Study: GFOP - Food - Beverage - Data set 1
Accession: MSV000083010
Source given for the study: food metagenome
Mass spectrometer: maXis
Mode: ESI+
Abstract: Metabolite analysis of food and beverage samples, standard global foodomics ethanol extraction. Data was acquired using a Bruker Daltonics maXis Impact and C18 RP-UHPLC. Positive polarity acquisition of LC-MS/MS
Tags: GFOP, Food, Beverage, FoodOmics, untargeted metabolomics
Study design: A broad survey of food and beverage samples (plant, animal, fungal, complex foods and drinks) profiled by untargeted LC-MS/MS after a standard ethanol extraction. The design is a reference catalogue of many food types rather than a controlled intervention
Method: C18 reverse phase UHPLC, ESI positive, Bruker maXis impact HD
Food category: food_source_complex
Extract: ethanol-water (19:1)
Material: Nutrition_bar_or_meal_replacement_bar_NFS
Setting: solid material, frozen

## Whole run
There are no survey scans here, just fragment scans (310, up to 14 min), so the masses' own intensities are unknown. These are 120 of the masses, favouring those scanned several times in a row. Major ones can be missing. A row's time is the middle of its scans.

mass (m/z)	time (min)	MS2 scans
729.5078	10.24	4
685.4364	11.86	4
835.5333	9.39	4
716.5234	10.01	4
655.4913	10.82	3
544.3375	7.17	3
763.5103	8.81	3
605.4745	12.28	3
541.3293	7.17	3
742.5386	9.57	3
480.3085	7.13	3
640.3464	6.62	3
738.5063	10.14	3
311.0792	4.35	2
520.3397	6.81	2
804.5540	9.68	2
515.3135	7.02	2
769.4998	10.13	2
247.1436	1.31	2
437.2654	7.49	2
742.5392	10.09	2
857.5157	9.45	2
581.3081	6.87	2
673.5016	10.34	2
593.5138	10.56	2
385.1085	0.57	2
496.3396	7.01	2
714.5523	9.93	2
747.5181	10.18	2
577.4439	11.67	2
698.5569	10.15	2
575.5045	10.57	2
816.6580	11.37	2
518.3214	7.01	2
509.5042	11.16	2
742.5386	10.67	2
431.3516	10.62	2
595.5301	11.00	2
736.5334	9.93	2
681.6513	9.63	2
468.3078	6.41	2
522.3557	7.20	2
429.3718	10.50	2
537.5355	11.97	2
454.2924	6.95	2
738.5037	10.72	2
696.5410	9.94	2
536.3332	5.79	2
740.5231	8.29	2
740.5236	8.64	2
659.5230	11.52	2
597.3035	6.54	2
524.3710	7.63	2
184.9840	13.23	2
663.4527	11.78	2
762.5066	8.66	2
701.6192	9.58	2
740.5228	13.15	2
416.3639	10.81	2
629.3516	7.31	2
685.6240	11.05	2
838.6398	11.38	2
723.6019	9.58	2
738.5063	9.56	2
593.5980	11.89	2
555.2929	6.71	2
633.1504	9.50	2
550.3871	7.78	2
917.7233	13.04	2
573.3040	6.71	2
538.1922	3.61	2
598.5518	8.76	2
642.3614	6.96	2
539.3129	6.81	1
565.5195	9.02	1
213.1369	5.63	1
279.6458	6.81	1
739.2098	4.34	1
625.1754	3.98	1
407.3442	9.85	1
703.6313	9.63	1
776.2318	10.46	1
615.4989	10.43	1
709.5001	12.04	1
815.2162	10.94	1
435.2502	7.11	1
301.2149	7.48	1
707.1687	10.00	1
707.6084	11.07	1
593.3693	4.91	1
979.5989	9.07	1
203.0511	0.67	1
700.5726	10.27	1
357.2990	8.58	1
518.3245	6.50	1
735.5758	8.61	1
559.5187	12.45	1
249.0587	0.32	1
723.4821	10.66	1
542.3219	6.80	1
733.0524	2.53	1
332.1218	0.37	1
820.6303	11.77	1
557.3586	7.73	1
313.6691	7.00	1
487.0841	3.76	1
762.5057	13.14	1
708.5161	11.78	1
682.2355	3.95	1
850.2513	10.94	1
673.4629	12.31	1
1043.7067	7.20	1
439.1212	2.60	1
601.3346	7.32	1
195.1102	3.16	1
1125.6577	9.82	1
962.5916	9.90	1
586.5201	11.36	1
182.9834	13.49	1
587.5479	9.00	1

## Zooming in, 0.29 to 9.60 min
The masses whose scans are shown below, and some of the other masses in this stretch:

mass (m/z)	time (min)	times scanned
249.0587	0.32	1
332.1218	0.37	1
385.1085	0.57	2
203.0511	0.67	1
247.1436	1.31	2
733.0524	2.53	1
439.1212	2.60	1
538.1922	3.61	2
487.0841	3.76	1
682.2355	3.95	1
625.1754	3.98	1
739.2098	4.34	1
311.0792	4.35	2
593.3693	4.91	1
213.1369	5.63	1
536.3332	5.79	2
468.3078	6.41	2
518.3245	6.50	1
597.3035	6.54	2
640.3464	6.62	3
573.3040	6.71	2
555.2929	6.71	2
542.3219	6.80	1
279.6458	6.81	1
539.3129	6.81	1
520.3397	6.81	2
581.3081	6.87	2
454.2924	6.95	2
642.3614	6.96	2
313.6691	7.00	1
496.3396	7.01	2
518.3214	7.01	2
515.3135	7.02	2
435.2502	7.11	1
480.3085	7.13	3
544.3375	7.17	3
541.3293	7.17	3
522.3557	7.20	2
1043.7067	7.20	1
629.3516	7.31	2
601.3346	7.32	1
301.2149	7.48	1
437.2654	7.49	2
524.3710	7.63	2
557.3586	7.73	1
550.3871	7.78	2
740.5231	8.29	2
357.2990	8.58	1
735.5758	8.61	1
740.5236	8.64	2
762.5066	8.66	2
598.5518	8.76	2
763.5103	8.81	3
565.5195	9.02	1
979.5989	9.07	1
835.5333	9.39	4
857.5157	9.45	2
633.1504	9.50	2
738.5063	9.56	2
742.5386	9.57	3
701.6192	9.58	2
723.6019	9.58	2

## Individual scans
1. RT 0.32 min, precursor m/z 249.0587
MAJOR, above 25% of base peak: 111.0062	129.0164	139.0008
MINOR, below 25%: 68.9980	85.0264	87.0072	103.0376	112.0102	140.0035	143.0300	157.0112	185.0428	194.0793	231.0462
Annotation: Likely formula C9H12O8 ([M+H]+, ion C9H13O8+). Likely class: Carboxylic acids and derivatives.
Assigned peaks:
  87.0072 = C3H3O3+
  103.0376 = C4H7O3+
  111.0062 = C5H3O3+
  129.0164 = C5H5O4+
  157.0112 = C6H5O5+ (loss of C3H8O3)
  185.0428 = C8H9O5+ (loss of CH2O2 + H2O)

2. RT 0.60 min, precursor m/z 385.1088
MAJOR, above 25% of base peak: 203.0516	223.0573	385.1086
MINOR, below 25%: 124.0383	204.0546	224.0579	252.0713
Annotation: Composition C15H22NaO10+; not identified further.
Assigned peaks:
  203.0516 = C6H12NaO6+
  385.1086 = C15H22NaO10+ (precursor)

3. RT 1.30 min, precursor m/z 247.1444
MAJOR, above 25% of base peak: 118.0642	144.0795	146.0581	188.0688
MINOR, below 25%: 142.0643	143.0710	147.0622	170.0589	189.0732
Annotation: Composition C14H19N2O2+; not identified further. Likely class: Carboxylic acids and derivatives.
Assigned peaks:
  118.0642 = C8H8N+
  142.0643 = C10H8N+
  144.0795 = C10H10N+
  146.0581 = C9H8NO+
  170.0589 = C11H8NO+
  188.0688 = C11H10NO2+ (loss of C3H9N)

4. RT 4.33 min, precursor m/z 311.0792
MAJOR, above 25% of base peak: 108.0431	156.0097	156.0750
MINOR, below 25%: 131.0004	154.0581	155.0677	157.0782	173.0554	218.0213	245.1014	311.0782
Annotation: Likely Sulfadimethoxine, COc1cc(NS(=O)(=O)c2ccc(N)cc2)nc(OC)n1 (C12H14N4O4S, [M+H]+). Likely class: Benzene and substituted derivatives.
Chance of each structure for C12H14N4O4S [M+H]+:
  Sulfadimethoxine, COc1cc(NS(=O)(=O)c2ccc(N)cc2)nc(OC)n1 0.78
  sulphamoprine, COc1cc(OC)nc(NS(=O)(=O)c2ccc(N)cc2)n1 0.09
  Sulfadoxine, COc1ncnc(NS(=O)(=O)c2ccc(N)cc2)c1OC 0.05
  not listed 0.08
Assigned peaks:
  108.0431 = C6H6NO+
  156.0097 = C6H6NO2S+
  156.0750 = C6H10N3O2+
  173.0554 = C6H9N2O4+
  218.0213 = C6H8N3O4S+ (loss of C6H7N)
  245.1014 = C12H13N4O2+ (loss of H2O2S)
  311.0782 = C12H15N4O4S+ (precursor)

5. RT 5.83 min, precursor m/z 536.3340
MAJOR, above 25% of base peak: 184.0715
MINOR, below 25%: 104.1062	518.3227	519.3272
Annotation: A weak lead: LPC 18:2;O, C26H50NO8P, [M+H]+.
Assigned peaks:
  104.1062 = C5H14NO+
  184.0715 = C5H15NO4P+
  518.3227 = C26H49NO7P+ (loss of H2O)

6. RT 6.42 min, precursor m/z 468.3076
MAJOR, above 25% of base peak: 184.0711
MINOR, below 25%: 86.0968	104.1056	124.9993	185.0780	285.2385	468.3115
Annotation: Fragments are those of a lysophosphatidylcholine. Mass fits LPC 14:0, C22H46NO7P, as [M+H]+.
Assigned peaks:
  86.0968 = C5H12N+
  104.1056 = C5H14NO+
  124.9993 = C2H6O4P+
  184.0711 = C5H15NO4P+
  185.0780 = C9H13O4+
  285.2385 = C17H33O3+

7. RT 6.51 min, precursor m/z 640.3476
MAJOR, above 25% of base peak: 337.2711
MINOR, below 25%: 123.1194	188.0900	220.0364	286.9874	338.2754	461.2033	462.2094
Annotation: Tentative composition C29H55NO12P+. Likely class: Glycerophospholipids. A better scan would help confirm this.
Assigned peaks:
  188.0900 = C8H14NO4+
  337.2711 = C21H37O3+

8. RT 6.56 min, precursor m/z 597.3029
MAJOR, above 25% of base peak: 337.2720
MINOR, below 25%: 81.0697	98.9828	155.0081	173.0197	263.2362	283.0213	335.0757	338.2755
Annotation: A weak lead: LPI 18:2, C27H49O12P, [M+H]+.
Assigned peaks:
  81.0697 = C6H9+
  98.9828 = H4O4P+
  155.0081 = C3H8O5P+
  173.0197 = C3H10O6P+
  263.2362 = C18H31O+
  337.2720 = C21H37O3+

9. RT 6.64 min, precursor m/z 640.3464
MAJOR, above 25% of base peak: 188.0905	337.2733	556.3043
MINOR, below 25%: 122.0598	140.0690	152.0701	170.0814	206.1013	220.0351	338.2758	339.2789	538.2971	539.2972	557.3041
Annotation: Likely formula C29H54NO12P ([M+H]+, ion C29H55NO12P+). Likely class: Glycerophospholipids.
Chance of each structure for C29H54NO12P [M+H]+:
  CCCCCC=CCC=CCCCCCCCC(=O)OCC(O)COP(=O)(O)OCCNCC1(O)OCC(O)C(O)C1O 0.44
  CCCCCC=CCC=CCCCCCCCC(=O)OC(CO)COP(=O)(O)OCCNCC1(O)OCC(O)C(O)C1O 0.27
  Hexosyl LPE 18:2, CCCCCC=CCC=CCCCCCCCC(=O)OC(CO)COP(=O)(O)OCCNC1OC(CO)C(O)C(O)C1O 0.06
  not listed 0.23
Assigned peaks:
  122.0598 = C7H8NO+
  140.0690 = C7H10NO2+
  152.0701 = C8H10NO2+
  188.0905 = C8H14NO4+
  206.1013 = C8H16NO5+
  220.0351 = C7H11NO5P+
  557.3041 = C25H50O11P+ (loss of C4H5NO)

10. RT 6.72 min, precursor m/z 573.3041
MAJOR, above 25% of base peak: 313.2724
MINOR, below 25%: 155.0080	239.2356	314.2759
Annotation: Probably LPI 16:0, C25H49O12P, as [M+H]+.
Assigned peaks:
  155.0080 = C3H8O5P+
  239.2356 = C16H31O+
  313.2724 = C19H37O3+

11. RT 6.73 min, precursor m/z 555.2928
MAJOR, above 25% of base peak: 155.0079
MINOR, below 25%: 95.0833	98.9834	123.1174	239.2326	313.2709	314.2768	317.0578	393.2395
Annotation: Probably LPI 16:0, C25H49O12P, as [M+H-H2O]+.
Assigned peaks:
  98.9834 = H4O4P+
  155.0079 = C3H8O5P+
  313.2709 = C19H37O3+
  393.2395 = C19H38O6P+

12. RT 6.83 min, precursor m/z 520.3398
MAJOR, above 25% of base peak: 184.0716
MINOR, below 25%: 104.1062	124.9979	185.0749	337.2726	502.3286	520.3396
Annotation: lysophosphatidylcholine; LPC 18:2; C26H50NO7P; [M+H]+.
Assigned peaks:
  104.1062 = C5H14NO+
  124.9979 = C2H6O4P+
  184.0716 = C5H15NO4P+
  337.2726 = C21H37O3+
  502.3286 = C26H49NO6P+ (loss of H2O)
  520.3396 = C26H51NO7P+ (precursor)

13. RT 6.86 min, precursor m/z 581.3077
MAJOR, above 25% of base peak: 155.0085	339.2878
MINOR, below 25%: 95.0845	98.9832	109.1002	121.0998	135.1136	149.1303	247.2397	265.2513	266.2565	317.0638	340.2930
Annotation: A weak lead: LPI 18:1, C27H51O12P, [M+H-H2O]+.
Assigned peaks:
  95.0845 = C7H11+
  98.9832 = H4O4P+
  109.1002 = C8H13+
  121.0998 = C9H13+
  149.1303 = C11H17+
  155.0085 = C3H8O5P+
  247.2397 = C18H31+
  265.2513 = C18H33O+
  339.2878 = C21H39O3+

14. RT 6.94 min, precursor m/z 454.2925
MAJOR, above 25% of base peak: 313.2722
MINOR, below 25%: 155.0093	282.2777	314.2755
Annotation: lysophosphatidylethanolamine; LPE 16:0; C21H44NO7P; [M+H]+.
Assigned peaks:
  155.0093 = C3H8O5P+
  282.2777 = C18H36NO+
  313.2722 = C19H37O3+

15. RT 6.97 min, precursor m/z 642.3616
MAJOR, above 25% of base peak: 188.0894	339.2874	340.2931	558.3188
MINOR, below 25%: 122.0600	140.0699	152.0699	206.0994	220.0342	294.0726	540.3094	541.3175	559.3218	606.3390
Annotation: Fragments with one fitting formula: 152.0699 C8H10NO2+, 122.0600 C7H8NO+. Formula candidates: C36H52NO9+, score 0.14. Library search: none.

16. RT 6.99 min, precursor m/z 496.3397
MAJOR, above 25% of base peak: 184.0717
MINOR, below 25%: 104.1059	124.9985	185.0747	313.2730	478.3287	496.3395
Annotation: Level 3: LPC 16:0 | C24H50NO7P | [M+H]+. The spectrum gives chain length, not branching or attachment site.
Assigned peaks:
  104.1059 = C5H14NO+
  124.9985 = C2H6O4P+
  184.0717 = C5H15NO4P+
  313.2730 = C19H37O3+
  478.3287 = C24H49NO6P+ (loss of H2O)
  496.3395 = C24H51NO7P+ (precursor)

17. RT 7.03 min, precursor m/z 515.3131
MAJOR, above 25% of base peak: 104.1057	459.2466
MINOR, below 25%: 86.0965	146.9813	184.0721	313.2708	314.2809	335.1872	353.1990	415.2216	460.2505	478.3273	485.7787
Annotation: Mass differences fit C4H8 to 459.2466. Fragments with one fitting formula: 104.1057 C5H14NO+. Formula: undetermined. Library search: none.

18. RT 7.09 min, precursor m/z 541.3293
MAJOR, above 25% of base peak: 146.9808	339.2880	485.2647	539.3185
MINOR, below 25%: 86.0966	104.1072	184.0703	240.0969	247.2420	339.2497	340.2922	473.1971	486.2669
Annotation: Mass differences fit C4H8 to 485.2647. Fragments with one fitting formula: 104.1072 C5H14NO+, 86.0966 C5H12N+. Formula: undetermined. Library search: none.

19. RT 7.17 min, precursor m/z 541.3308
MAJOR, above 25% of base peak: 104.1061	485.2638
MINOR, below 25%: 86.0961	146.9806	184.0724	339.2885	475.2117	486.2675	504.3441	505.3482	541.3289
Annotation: Mass differences fit C4H8 to 485.2638. Fragments with one fitting formula: 104.1061 C5H14NO+. Formula: undetermined. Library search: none.

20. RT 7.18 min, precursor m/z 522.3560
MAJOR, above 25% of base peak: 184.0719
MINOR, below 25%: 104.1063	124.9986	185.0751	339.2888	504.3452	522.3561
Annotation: lysophosphatidylcholine; LPC 18:1; C26H52NO7P; [M+H]+. The chain is known only by its carbons and double bonds.
Assigned peaks:
  104.1063 = C5H14NO+
  124.9986 = C2H6O4P+
  184.0719 = C5H15NO4P+
  522.3561 = C26H53NO7P+ (precursor)

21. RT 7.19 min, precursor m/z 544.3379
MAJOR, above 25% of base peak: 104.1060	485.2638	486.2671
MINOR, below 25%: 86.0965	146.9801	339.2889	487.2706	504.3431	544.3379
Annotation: Comes out with scan 20, and the two masses fit one molecule, C26H52NO7P, as [M+H]+ there and [M+Na]+ here. The ion is then C26H52NNaO7P+.

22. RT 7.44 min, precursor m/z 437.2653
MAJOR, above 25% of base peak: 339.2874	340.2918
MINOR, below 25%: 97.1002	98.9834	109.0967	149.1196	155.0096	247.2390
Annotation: Likely formula C21H41O7P ([M+H]+, ion C21H42O7P+). Likely class: Glycerophospholipids. A better scan would help confirm this.
Assigned peaks:
  97.1002 = C7H13+
  98.9834 = H4O4P+
  155.0096 = C3H8O5P+
  247.2390 = C18H31+
  339.2874 = C21H39O3+ (loss of H3PO4)

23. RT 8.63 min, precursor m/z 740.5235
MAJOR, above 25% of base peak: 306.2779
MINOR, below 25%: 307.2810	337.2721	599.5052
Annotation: Likely formula C41H74NO8P ([M+H]+, ion C41H75NO8P+). Likely class: Glycerophospholipids.
Assigned peaks:
  306.2779 = C20H36NO+
  337.2721 = C21H37O3+

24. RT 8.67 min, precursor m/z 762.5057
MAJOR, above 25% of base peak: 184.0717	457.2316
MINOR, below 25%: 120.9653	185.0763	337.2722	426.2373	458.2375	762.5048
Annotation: Appears at about the same time as scan 23, and together they fit one molecule, C41H74NO8P, as [M+H]+ there and [M+Na]+ here. That would make the ion C41H74NNaO8P+.
Assigned peaks:
  337.2722 = C21H37O3+
  762.5048 = C41H74NNaO8P+ (precursor)

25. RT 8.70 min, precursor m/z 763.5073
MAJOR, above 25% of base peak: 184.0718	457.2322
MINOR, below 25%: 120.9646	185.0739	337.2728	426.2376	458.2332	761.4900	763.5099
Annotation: Tentative composition C41H74NNaO8P+. Likely class: Glycerophospholipids. The selected precursor is its M+1 isotope peak.

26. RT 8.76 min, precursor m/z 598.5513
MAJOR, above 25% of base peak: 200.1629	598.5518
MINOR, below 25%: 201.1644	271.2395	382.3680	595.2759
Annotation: Formula candidates: C40H72NO2+, score 0.08. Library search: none.

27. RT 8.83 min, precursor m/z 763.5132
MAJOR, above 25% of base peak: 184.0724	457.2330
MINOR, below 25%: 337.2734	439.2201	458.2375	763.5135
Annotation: Tentatively LNAPE 18:2/N-18:2, CCCCCC=CCC=CCCCCCCCC(=O)NCCOP(=O)(O)OCC(O)COC(=O)CCCCCCCC=CCC=CCCCCC or a related isomer (C41H74NO8P, [M+Na]+). The selected precursor is its M+1 isotope peak.

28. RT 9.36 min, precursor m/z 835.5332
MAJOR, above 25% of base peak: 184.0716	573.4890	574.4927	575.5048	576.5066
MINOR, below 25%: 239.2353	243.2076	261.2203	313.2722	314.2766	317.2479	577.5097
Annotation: Composition C43H80O13P+; not identified further.

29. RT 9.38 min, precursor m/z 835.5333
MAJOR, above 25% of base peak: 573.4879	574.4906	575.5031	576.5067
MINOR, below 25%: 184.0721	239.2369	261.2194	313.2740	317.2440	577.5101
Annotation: Composition C43H80O13P+; not identified further.

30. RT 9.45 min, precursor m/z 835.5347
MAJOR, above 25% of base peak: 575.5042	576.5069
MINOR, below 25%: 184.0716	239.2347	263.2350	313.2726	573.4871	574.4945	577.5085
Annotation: Composition C43H80O13P+; not identified further.

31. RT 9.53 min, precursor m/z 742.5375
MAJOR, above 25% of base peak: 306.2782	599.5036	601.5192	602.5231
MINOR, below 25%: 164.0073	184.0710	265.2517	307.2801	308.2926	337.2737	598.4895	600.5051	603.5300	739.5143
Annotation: Composition C41H77NO8P+; not identified further. Likely class: Glycerophospholipids.
Assigned peaks:
  184.0710 = C5H15NO4P+
  265.2517 = C18H33O+
  306.2782 = C20H36NO+
  308.2926 = C20H38NO+
  598.4895 = C35H69NO4P+
  603.5300 = C39H71O4+

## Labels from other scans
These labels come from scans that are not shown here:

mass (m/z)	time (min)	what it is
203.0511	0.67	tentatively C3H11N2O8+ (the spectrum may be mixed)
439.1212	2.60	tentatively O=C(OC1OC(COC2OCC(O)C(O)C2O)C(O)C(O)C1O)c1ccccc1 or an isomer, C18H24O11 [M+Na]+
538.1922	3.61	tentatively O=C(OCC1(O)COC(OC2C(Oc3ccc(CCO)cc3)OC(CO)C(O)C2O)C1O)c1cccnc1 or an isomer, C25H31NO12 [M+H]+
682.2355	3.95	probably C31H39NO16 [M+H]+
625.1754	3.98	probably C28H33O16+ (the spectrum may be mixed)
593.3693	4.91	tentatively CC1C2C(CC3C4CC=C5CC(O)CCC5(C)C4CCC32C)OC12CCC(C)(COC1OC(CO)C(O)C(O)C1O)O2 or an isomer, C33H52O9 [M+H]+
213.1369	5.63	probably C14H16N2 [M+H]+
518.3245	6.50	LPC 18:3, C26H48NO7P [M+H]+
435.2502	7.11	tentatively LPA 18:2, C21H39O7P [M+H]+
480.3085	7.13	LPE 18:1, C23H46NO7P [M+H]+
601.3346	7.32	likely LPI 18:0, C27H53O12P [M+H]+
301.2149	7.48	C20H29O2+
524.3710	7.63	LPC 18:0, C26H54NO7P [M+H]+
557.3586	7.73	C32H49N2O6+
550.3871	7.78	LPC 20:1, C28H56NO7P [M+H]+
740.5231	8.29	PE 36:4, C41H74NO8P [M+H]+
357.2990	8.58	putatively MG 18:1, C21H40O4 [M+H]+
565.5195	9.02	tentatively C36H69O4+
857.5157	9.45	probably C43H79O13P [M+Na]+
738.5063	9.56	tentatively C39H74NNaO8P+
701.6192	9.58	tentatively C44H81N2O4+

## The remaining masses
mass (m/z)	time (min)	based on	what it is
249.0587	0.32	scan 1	probably C9H12O8 [M+H]+
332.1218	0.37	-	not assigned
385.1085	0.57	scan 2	C15H22NaO10+
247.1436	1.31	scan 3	C14H19N2O2+
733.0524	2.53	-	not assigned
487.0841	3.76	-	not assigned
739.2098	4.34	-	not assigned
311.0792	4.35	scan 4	likely Sulfadimethoxine, C12H14N4O4S [M+H]+, often an added standard
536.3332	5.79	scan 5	tentatively LPC 18:2;O, C26H50NO8P [M+H]+
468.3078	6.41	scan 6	LPC 14:0, C22H46NO7P [M+H]+
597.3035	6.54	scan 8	tentatively LPI 18:2, C27H49O12P [M+H]+
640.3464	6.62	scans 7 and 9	probably C29H54NO12P [M+H]+
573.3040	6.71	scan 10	likely LPI 16:0, C25H49O12P [M+H]+
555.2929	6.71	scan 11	likely LPI 16:0, C25H49O12P [M+H-H2O]+
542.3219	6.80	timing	probably [M+Na]+ of the molecule that gives 520.3397 (LPC 18:2)
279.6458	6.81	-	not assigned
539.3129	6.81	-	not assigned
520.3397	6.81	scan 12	LPC 18:2, C26H50NO7P [M+H]+
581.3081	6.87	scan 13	tentatively LPI 18:1, C27H51O12P [M+H-H2O]+
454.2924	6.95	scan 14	LPE 16:0, C21H44NO7P [M+H]+
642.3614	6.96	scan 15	not assigned
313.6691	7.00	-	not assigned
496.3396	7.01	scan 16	LPC 16:0, C24H50NO7P [M+H]+
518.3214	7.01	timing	probably [M+Na]+ of the molecule that gives 496.3396 (LPC 16:0)
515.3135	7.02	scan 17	not assigned
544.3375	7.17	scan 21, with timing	probably [M+Na]+ of the molecule that gives 522.3557 (LPC 18:1)
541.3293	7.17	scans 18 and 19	not assigned
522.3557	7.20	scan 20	LPC 18:1, C26H52NO7P [M+H]+
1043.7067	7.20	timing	probably [2M+H]+ of the molecule that gives 522.3557 (LPC 18:1)
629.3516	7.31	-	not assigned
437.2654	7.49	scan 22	probably C21H41O7P [M+H]+
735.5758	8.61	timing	probably [2M+Na]+ of the molecule that gives 357.2990 (putatively MG 18:1)
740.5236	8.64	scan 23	probably C41H74NO8P [M+H]+
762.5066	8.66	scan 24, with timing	probably [M+Na]+ of the molecule that gives 740.5236 (C41H74NO8P)
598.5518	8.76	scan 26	not assigned
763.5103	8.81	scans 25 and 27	perhaps an isotope peak of C41H74NNaO8P+
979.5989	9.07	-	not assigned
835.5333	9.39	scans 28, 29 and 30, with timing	probably [M+H]+ of the molecule that gives 857.5157 (C43H79O13P)
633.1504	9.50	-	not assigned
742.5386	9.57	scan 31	C41H77NO8P+
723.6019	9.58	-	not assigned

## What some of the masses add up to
- At 6.81 min, 2 masses probably come from one molecule, LPC 18:2 (C26H50NO7P): 520.3397 [M+H]+ and 542.3219 [M+Na]+.
- At 7.01 min, 2 masses probably come from one molecule, LPC 16:0 (C24H50NO7P): 496.3396 [M+H]+ and 518.3214 [M+Na]+.
- At 7.20 min, 3 masses probably come from one molecule, LPC 18:1 (C26H52NO7P): 522.3557 [M+H]+, 544.3375 [M+Na]+ and 1043.7067 [2M+H]+.
- At 8.58 min, 2 masses probably come from one molecule, putatively MG 18:1 (C21H40O4): 357.2990 [M+H]+ and 735.5758 [2M+Na]+.
- At 8.64 min, 2 masses probably come from one molecule, C41H74NO8P: 740.5236 [M+H]+ and 762.5066 [M+Na]+.
- At 9.45 min, 2 masses probably come from one molecule, C43H79O13P: 857.5157 [M+Na]+ and 835.5333 [M+H]+.